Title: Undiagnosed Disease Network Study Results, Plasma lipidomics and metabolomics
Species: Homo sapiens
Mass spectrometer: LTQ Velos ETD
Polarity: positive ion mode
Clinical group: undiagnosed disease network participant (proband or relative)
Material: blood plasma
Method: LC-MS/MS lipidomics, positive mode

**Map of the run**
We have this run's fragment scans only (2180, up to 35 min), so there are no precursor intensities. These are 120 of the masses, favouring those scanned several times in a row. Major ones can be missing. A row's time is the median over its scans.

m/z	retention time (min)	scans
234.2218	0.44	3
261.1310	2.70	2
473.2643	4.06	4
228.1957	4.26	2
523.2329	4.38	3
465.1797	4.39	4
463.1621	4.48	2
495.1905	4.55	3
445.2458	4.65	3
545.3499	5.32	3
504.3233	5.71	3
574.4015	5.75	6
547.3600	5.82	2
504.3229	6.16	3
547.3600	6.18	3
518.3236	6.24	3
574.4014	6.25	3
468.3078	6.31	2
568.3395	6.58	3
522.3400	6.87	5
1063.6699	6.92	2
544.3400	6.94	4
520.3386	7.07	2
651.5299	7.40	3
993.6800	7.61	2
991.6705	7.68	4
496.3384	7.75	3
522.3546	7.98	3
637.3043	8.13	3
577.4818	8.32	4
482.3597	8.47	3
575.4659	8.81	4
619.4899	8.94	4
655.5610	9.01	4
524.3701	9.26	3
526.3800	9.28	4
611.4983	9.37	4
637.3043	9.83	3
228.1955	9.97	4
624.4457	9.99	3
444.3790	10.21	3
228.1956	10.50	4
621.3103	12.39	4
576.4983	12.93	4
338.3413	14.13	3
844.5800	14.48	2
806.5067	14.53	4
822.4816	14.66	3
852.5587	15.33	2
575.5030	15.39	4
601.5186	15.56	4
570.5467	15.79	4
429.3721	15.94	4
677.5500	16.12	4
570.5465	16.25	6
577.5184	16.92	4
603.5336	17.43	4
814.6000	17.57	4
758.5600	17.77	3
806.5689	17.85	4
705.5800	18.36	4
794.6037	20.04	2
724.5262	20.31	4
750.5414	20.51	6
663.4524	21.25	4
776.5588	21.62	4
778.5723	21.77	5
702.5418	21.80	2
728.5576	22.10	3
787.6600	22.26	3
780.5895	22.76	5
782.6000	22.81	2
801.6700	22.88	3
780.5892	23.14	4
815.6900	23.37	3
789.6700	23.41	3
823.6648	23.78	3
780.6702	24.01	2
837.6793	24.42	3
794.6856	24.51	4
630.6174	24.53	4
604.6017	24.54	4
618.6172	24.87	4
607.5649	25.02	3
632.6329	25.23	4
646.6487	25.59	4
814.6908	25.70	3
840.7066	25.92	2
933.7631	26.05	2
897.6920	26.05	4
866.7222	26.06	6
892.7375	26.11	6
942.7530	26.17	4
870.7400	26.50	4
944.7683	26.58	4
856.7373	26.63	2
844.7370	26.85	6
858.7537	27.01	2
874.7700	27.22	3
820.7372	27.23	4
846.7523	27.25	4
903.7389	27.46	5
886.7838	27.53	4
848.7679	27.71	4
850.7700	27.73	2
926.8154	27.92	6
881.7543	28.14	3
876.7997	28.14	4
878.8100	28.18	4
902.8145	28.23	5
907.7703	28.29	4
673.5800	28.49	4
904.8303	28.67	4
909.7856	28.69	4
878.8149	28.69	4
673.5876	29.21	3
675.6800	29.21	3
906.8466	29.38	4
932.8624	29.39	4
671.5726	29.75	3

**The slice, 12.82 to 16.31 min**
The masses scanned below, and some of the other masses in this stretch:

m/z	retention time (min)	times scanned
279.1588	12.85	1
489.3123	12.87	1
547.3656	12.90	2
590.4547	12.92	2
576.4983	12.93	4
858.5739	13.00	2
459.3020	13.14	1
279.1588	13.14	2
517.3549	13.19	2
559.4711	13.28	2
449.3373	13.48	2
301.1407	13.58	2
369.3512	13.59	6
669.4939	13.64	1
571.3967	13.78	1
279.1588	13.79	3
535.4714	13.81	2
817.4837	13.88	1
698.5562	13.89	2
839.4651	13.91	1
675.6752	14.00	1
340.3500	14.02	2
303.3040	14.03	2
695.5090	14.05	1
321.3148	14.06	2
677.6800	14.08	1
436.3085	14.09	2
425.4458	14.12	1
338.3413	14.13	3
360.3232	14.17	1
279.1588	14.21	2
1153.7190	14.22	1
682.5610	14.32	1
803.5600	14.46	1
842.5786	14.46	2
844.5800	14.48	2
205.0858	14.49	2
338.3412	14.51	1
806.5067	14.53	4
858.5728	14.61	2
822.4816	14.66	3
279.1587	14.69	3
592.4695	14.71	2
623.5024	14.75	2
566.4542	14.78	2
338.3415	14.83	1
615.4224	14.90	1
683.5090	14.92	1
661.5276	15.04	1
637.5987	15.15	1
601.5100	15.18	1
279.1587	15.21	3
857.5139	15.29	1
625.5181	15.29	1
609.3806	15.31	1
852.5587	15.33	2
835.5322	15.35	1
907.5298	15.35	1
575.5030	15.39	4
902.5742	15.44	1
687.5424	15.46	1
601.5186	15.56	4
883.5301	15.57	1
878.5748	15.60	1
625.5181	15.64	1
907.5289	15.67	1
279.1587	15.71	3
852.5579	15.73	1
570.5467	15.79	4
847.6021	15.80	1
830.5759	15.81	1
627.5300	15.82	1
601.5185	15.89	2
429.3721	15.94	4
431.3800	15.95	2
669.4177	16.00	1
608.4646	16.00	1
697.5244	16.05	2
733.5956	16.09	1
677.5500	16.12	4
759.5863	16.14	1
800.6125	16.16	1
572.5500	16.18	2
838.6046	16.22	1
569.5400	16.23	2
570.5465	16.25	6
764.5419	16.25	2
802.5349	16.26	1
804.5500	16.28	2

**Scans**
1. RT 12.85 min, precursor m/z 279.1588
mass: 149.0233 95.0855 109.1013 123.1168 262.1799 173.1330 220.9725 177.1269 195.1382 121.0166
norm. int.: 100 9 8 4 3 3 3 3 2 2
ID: [M+H]+ of C16H22O4; a weak lead is Dibutyl phthalate, CCCCOC(=O)c1ccccc1C(=O)OCCCC or something close to it. Estimated probability 0.51. Class: Benzene and substituted derivatives.
Peak assignments:
- 149.0233 = C8H5O3+
- 123.1168 = C9H15+
- 109.1013 = C8H13+
- 95.0855 = C7H11+

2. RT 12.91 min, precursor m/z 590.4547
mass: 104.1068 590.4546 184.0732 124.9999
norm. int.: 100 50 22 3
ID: A weak lead: LPC O-24:2, C32H64NO6P, [M+H]+. Estimated probability 0.67.
Peak assignments:
- 590.4546 = C32H65NO6P+ (precursor)
- 184.0732 = C5H15NO4P+
- 104.1068 = C5H14NO+

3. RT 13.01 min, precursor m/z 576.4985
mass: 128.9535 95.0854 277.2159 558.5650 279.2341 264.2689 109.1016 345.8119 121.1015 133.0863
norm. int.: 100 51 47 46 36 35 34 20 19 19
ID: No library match. Formula: undetermined. Fragments with one fitting formula: 133.0863 C6H13O3+, 121.1015 C9H13+, 109.1016 C8H13+, 95.0854 C7H11+.

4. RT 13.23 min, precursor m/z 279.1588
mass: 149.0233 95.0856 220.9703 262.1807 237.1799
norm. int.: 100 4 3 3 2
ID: Likely formula C16H22O4 ([M+H]+, ion C16H23O4+). Estimated probability 0.83. Class: Benzene and substituted derivatives.
Peak assignments:
- 149.0233 = C8H5O3+

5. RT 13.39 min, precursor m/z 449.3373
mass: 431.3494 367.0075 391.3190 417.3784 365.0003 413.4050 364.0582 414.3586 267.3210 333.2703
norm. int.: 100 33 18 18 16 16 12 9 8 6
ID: Ion formula probably C26H45N2O4+. This scan alone may not settle the call. Much of the strong signal is not assigned to this ion.

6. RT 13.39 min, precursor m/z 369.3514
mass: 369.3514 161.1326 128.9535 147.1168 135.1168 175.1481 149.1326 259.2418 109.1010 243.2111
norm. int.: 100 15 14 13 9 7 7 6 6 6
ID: [M+H-H2O]+ of C27H46O; best candidate, uncertain: Cholesterol, CC(C)CCCC(C)C1CCC2C3CC=C4CC(O)CCC4(C)C3CCC12C. Estimated probability 0.61. Class: Steroids and steroid derivatives.
Peak assignments:
- 369.3514 = C27H45+ (precursor)
- 259.2418 = C19H31+
- 243.2111 = C18H27+
- 175.1481 = C13H19+
- 161.1326 = C12H17+
- 149.1326 = C11H17+
- 147.1168 = C11H15+
- 135.1168 = C10H15+
- 109.1010 = C8H13+
Structure candidates for C27H46O [M+H-H2O]+, most likely first:
- 0.61 Cholesterol, CC(C)CCCC(C)C1CCC2C3CC=C4CC(O)CCC4(C)C3CCC12C
- 0.39 other

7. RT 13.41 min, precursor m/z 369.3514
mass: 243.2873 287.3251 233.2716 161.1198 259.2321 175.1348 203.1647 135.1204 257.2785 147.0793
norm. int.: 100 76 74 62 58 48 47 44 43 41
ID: Ion formula C27H45+; adduct and structure open. This scan alone may not settle the call. Much of the strong signal is not assigned to this ion.

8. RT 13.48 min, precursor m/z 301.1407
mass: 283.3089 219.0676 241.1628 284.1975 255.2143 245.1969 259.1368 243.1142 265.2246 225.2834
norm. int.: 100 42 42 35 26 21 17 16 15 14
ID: Ion formula C16H22NaO4+; adduct and structure open. Another ion of the same compound would help confirm this. Much of the strong signal is not assigned to this ion.

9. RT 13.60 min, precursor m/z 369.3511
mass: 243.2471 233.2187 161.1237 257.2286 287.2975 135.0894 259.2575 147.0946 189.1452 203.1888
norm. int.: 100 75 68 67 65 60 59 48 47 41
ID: Ion formula C27H45+; adduct and structure open. This scan alone may not settle the call. Much of the strong signal is not assigned to this ion.

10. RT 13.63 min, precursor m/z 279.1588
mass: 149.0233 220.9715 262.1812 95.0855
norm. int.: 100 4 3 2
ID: Likely formula C16H22O4 ([M+H]+, ion C16H23O4+). Estimated probability 0.83. Class: Benzene and substituted derivatives.
Peak assignments:
- 149.0233 = C8H5O3+
Structure candidates for C16H22O4 [M+H]+, most likely first:
- 0.32 Dibutyl phthalate, CCCCOC(=O)c1ccccc1C(=O)OCCCC
- 0.11 Diisobutyl phthalate, CC(C)COC(=O)c1ccccc1C(=O)OCC(C)C
- 0.06 Octyl hydrogen phthalate, CCCCCCCCOC(=O)c1ccccc1C(=O)O
- 0.51 other

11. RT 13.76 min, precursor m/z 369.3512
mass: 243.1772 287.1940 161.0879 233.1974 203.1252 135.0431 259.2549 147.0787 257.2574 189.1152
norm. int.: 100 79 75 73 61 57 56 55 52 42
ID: Ion formula C27H45+; adduct and structure open. This scan alone may not settle the call. Much of the strong signal is not assigned to this ion.

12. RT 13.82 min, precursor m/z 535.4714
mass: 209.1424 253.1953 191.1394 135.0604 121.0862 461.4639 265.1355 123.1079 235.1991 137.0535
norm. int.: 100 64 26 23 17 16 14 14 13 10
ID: Ion formula C34H63O4+; adduct and structure open. This scan alone may not settle the call.

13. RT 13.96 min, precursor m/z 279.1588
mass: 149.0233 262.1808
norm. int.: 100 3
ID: Likely formula C16H22O4 ([M+H]+, ion C16H23O4+). Estimated probability 0.77. Class: Benzene and substituted derivatives.
Peak assignments:
- 149.0233 = C8H5O3+
Structure candidates for C16H22O4 [M+H]+, most likely first:
- 0.27 Dibutyl phthalate, CCCCOC(=O)c1ccccc1C(=O)OCCCC
- 0.08 Diisobutyl phthalate, CC(C)COC(=O)c1ccccc1C(=O)OCC(C)C
- 0.07 Octyl hydrogen phthalate, CCCCCCCCOC(=O)c1ccccc1C(=O)O
- 0.58 other

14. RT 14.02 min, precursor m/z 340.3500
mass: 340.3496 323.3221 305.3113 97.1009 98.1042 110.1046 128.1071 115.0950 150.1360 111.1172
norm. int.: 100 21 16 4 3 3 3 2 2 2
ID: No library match. Formula: undetermined. Fragments with one fitting formula: 128.1071 C7H14NO+, 111.1172 C8H15+, 97.1009 C7H13+.

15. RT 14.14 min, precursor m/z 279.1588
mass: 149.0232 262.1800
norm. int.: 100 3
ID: [M+H]+ of C16H22O4; a weak lead is Dibutyl phthalate, CCCCOC(=O)c1ccccc1C(=O)OCCCC or something close to it. Estimated probability 0.52. Class: Benzene and substituted derivatives.
Peak assignments:
- 149.0232 = C8H5O3+

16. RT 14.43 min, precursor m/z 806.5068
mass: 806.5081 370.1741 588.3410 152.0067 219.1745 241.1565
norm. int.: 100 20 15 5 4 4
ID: [M+Na]+ of C48H69N3O6; a weak lead is CC(C)Cc1cc(Cn2c(=O)n(Cc3cc(CC(C)C)c(O)c(C(C)(C)C)c3)c(=O)n(Cc3cc(CC(C)C)c(O)c(C(C)(C)C)c3)c2=O)cc(C(C)(C)C)c1O or something close to it. Estimated probability 0.51. Class: Benzene and substituted derivatives.
Peak assignments:
- 806.5081 = C48H69N3NaO6+ (precursor)
- 370.1741 = C18H25N3NaO4+
- 241.1565 = C15H22NaO+
- 219.1745 = C15H23O+
- 152.0067 = C3H3N3NaO3+

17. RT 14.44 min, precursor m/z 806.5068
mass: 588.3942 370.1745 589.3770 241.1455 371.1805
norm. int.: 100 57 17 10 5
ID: Likely formula C48H69N3O6 ([M+Na]+, ion C48H69N3NaO6+). Estimated probability 0.75. Class: Benzene and substituted derivatives. This scan alone may not settle the call.
Peak assignments:
- 370.1745 = C18H25N3NaO4+

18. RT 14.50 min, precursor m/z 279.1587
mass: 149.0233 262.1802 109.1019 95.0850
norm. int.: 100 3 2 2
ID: [M+H]+ of C16H22O4; a weak lead is Dibutyl phthalate, CCCCOC(=O)c1ccccc1C(=O)OCCCC or something close to it. Estimated probability 0.52. Class: Benzene and substituted derivatives.
Peak assignments:
- 149.0233 = C8H5O3+

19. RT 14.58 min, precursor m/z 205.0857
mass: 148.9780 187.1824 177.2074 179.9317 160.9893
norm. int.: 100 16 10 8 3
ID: Ion formula probably C12H13O3+. This scan alone may not settle the call. Much of the strong signal is not assigned to this ion.

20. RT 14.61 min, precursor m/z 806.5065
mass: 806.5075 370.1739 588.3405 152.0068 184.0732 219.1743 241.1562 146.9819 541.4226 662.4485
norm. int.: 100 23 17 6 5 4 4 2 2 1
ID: [M+Na]+ of C48H69N3O6; a weak lead is CC(C)Cc1cc(Cn2c(=O)n(Cc3cc(CC(C)C)c(O)c(C(C)(C)C)c3)c(=O)n(Cc3cc(CC(C)C)c(O)c(C(C)(C)C)c3)c2=O)cc(C(C)(C)C)c1O or something close to it. Estimated probability 0.50. Class: Benzene and substituted derivatives.
Peak assignments:
- 806.5075 = C48H69N3NaO6+ (precursor)
- 588.3405 = C33H47N3NaO5+
- 370.1739 = C18H25N3NaO4+
- 241.1562 = C15H22NaO+
- 219.1743 = C15H23O+
- 152.0068 = C3H3N3NaO3+

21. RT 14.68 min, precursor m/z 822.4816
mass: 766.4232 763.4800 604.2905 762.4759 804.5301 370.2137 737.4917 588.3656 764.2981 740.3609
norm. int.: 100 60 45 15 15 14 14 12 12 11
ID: Ion formula probably C48H69KN3O6+. Another ion of the same compound would help confirm this.

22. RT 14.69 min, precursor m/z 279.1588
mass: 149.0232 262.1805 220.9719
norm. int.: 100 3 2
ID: Likely formula C16H22O4 ([M+H]+, ion C16H23O4+). Estimated probability 0.72. Class: Benzene and substituted derivatives. This scan alone may not settle the call.
Peak assignments:
- 149.0232 = C8H5O3+
Structure candidates for C16H22O4 [M+H]+, most likely first:
- 0.25 Dibutyl phthalate, CCCCOC(=O)c1ccccc1C(=O)OCCCC
- 0.06 Diisobutyl phthalate, CC(C)COC(=O)c1ccccc1C(=O)OCC(C)C
- 0.06 Octyl hydrogen phthalate, CCCCCCCCOC(=O)c1ccccc1C(=O)O
- 0.63 other

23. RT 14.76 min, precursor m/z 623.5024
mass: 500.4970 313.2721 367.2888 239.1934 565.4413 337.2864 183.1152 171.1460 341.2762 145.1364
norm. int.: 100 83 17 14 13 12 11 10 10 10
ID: Ion formula C41H67O4+; adduct and structure open. This scan alone may not settle the call.

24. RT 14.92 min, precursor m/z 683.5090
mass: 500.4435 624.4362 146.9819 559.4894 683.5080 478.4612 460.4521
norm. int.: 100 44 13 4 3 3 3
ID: Likely formula C36H73N2O6P ([M+Na]+, ion C36H73N2NaO6P+). Estimated probability 0.97. Class: Sphingolipids.
Peak assignments:
- 683.5080 = C36H73N2NaO6P+ (precursor)
- 624.4362 = C33H64NNaO6P+
- 500.4435 = C31H59NNaO2+
- 146.9819 = C2H5NaO4P+

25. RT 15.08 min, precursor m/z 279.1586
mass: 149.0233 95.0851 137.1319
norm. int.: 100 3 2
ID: [M+H]+ of C16H22O4; a weak lead is Dibutyl phthalate, CCCCOC(=O)c1ccccc1C(=O)OCCCC or something close to it. Estimated probability 0.52. Class: Benzene and substituted derivatives.
Peak assignments:
- 149.0233 = C8H5O3+

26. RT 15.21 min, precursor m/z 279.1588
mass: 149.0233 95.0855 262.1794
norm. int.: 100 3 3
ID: Likely formula C16H22O4 ([M+H]+, ion C16H23O4+). Estimated probability 0.83. Class: Benzene and substituted derivatives.
Peak assignments:
- 149.0233 = C8H5O3+

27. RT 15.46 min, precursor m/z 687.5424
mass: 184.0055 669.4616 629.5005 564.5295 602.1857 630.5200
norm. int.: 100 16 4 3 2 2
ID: Ion formula C38H76N2O6P+; adduct and structure open. This scan alone may not settle the call.

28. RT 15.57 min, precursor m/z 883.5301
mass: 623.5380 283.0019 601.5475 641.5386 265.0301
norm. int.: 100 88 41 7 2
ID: Ion formula probably C47H80O13P+. This scan alone may not settle the call. Estimated probability 0.82.

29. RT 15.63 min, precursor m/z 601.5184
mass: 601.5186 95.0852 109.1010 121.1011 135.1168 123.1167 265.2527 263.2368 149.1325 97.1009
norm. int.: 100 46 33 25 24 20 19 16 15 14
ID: Likely formula C39H70O5 ([M+H-H2O]+, ion C39H69O4+). Estimated probability 0.84.
Peak assignments:
- 601.5186 = C39H69O4+ (precursor)
- 265.2527 = C18H33O+
- 263.2368 = C18H31O+
- 149.1325 = C11H17+
- 135.1168 = C10H15+
- 123.1167 = C9H15+
- 121.1011 = C9H13+
- 109.1010 = C8H13+
- 97.1009 = C7H13+
- 95.0852 = C7H11+

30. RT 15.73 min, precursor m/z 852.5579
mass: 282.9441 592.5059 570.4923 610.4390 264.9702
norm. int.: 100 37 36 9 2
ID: Ion formula probably C48H79NNaO10+. Another ion of the same compound would help confirm this. Much of the strong signal is not assigned to this ion.

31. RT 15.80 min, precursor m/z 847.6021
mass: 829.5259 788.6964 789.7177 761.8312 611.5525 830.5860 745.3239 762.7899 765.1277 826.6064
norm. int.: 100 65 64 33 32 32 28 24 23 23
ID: Ion formula probably C48H83N2O10+. This scan alone may not settle the call. Much of the strong signal is not assigned to this ion.

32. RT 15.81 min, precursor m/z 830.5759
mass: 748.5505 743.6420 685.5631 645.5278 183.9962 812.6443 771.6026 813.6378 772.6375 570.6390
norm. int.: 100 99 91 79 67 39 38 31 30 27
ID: Ion formula probably C48H80NO10+. Another ion of the same compound would help confirm this. Much of the strong signal is not assigned to this ion.

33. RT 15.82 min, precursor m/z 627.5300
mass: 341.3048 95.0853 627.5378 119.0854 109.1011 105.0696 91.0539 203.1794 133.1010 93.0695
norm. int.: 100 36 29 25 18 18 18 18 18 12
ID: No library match. Formula: undetermined. Fragments with one fitting formula: 133.1010 C10H13+, 119.0854 C9H11+, 109.1011 C8H13+, 105.0696 C8H9+, 95.0853 C7H11+, 93.0695 C7H9+, 91.0539 C7H7+.

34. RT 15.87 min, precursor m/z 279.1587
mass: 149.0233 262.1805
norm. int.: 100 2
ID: Likely formula C16H22O4 ([M+H]+, ion C16H23O4+). Estimated probability 0.77. Class: Benzene and substituted derivatives.
Peak assignments:
- 149.0233 = C8H5O3+
Structure candidates for C16H22O4 [M+H]+, most likely first:
- 0.27 Dibutyl phthalate, CCCCOC(=O)c1ccccc1C(=O)OCCCC
- 0.07 Diisobutyl phthalate, CC(C)COC(=O)c1ccccc1C(=O)OCC(C)C
- 0.07 Octyl hydrogen phthalate, CCCCCCCCOC(=O)c1ccccc1C(=O)O
- 0.59 other

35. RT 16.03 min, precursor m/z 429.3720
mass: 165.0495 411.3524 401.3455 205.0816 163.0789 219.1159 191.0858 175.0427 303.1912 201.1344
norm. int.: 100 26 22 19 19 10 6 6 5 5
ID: Ion formula C29H49O2+; adduct and structure open. This scan alone may not settle the call. Much of the strong signal is not assigned to this ion.

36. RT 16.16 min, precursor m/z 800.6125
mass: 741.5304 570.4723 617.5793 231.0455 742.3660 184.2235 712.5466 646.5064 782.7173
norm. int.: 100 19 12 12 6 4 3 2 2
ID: Ion formula probably C45H87NO8P+. This scan alone may not settle the call.

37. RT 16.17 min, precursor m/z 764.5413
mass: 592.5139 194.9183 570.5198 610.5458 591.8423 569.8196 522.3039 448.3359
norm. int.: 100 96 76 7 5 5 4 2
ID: A weak lead: PS 34:0, C40H78NO10P, [M+H]+. This scan alone may not settle the call. Estimated probability 0.68.
Peak assignments:
- 592.5139 = C33H70NO7+

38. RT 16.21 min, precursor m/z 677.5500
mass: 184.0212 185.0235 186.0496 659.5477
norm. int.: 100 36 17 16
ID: Ion formula probably C37H76N2O6P+. The selected precursor is its M+2 isotope peak.

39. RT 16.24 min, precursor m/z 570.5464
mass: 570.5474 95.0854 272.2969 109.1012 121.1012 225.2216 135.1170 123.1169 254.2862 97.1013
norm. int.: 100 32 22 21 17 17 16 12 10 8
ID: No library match. Formula: undetermined. Fragments with one fitting formula: 135.1170 C10H15+, 123.1169 C9H15+, 121.1012 C9H13+, 109.1012 C8H13+, 97.1013 C7H13+, 95.0854 C7H11+.

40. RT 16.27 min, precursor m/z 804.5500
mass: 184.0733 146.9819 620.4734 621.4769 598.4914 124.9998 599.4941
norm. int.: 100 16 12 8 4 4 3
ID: [M+H]+ of PC 38:7, C46H78NO8P. Estimated probability 0.92.
Peak assignments:
- 184.0733 = C5H15NO4P+

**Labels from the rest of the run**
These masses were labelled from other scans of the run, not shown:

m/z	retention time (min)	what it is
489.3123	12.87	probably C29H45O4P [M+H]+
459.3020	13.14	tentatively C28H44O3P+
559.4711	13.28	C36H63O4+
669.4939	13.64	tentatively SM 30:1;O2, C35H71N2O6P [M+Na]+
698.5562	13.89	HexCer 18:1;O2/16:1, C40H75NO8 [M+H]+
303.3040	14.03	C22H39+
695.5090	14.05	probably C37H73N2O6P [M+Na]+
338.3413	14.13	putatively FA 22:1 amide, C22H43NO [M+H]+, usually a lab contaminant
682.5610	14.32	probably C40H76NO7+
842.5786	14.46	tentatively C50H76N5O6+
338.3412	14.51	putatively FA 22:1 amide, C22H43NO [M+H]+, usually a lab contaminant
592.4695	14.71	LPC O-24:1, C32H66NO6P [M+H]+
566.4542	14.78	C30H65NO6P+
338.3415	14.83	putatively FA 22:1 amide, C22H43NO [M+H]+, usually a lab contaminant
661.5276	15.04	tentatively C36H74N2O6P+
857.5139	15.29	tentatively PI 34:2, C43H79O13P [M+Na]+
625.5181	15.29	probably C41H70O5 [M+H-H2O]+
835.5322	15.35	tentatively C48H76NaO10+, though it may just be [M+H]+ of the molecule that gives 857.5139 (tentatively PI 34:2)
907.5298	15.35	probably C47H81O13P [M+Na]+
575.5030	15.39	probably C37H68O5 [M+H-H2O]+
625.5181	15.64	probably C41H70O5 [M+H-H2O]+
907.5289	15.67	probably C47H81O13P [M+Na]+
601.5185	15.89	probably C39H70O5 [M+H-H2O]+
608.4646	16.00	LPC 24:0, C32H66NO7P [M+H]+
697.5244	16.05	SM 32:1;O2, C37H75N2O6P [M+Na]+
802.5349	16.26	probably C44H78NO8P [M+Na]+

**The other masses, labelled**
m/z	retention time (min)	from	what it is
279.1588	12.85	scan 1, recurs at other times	tentatively Dibutyl phthalate or an isomer, C16H22O4 [M+H]+, usually a lab contaminant (perhaps background, or a peak's tail)
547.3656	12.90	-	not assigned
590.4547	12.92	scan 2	tentatively LPC O-24:2, C32H64NO6P [M+H]+
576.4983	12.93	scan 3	not assigned
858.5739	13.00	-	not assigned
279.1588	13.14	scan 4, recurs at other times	probably C16H22O4 [M+H]+ (perhaps background, or a peak's tail)
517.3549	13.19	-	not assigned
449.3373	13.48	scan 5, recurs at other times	tentatively C26H45N2O4+ (the spectrum may be mixed) (perhaps background, or a peak's tail)
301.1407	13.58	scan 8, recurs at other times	probably C16H22NaO4+ (the spectrum may be mixed) (perhaps background, or a peak's tail)
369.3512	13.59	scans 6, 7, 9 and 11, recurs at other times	tentatively Cholesterol, C27H46O [M+H-H2O]+ (perhaps background, or a peak's tail)
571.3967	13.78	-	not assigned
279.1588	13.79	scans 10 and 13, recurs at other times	probably C16H22O4 [M+H]+ (perhaps background, or a peak's tail)
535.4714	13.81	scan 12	probably C34H63O4+
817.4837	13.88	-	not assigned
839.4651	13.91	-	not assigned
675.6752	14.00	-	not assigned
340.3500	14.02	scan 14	not assigned
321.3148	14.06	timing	probably [M+H-NH3]+ of the molecule that gives 338.3413 (putatively FA 22:1 amide), usually a lab contaminant
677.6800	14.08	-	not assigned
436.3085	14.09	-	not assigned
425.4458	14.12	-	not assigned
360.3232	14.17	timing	probably [M+Na]+ of the molecule that gives 338.3413 (putatively FA 22:1 amide), usually a lab contaminant
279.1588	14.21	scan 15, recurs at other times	tentatively Dibutyl phthalate or an isomer, C16H22O4 [M+H]+, usually a lab contaminant (perhaps background, or a peak's tail)
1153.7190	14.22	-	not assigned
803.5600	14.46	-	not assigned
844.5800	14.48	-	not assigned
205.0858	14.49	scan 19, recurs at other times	tentatively C12H13O3+ (the spectrum may be mixed) (perhaps background, or a peak's tail)
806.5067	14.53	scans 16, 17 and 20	tentatively CC(C)Cc1cc(Cn2c(=O)n(Cc3cc(CC(C)C)c(O)c(C(C)(C)C)c3)c(=O)n(Cc3cc(CC(C)C)c(O)c(C(C)(C)C)c3)c2=O)cc(C(C)(C)C)c1O or an isomer, C48H69N3O6 [M+Na]+, usually a lab contaminant
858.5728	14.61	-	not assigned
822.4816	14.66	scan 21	tentatively C48H69KN3O6+
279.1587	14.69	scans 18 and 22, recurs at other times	tentatively Dibutyl phthalate or an isomer, C16H22O4 [M+H]+, usually a lab contaminant (perhaps background, or a peak's tail)
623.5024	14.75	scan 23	probably C41H67O4+
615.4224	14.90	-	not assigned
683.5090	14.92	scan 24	probably C36H73N2O6P [M+Na]+
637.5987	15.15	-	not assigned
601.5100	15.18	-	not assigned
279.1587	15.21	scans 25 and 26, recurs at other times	tentatively Dibutyl phthalate or an isomer, C16H22O4 [M+H]+, usually a lab contaminant (perhaps background, or a peak's tail)
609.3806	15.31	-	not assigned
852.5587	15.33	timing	probably [M+NH4]+ of the molecule that gives 857.5139 (tentatively PI 34:2)
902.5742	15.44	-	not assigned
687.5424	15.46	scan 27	probably C38H76N2O6P+
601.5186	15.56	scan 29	probably C39H70O5 [M+H-H2O]+
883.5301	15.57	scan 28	tentatively C47H80O13P+
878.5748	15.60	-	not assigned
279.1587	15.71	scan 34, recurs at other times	probably C16H22O4 [M+H]+ (perhaps background, or a peak's tail)
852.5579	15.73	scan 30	tentatively C48H79NNaO10+ (the spectrum may be mixed)
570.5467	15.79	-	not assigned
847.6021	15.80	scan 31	tentatively C48H83N2O10+ (the spectrum may be mixed)
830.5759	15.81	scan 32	tentatively C48H80NO10+ (the spectrum may be mixed)
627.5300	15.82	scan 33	not assigned
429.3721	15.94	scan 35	probably C29H49O2+ (the spectrum may be mixed)
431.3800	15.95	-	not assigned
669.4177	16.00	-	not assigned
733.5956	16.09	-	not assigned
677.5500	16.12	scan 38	perhaps an isotope peak of C37H76N2O6P+
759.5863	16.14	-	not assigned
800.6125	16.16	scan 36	tentatively C45H87NO8P+
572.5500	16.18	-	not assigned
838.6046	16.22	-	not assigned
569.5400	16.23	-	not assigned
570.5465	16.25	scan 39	not assigned
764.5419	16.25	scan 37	tentatively PS 34:0, C40H78NO10P [M+H]+
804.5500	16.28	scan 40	PC 38:7, C46H78NO8P [M+H]+

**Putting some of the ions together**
- At 14.13 min, 3 masses probably come from one molecule, putatively FA 22:1 amide (C22H43NO), usually a lab contaminant: 338.3413 [M+H]+, 360.3232 [M+Na]+ and 321.3148 [M+H-NH3]+.
- At 15.29 min, 2 masses probably come from one molecule, tentatively PI 34:2 (C43H79O13P): 857.5139 [M+Na]+ and 852.5587 [M+NH4]+.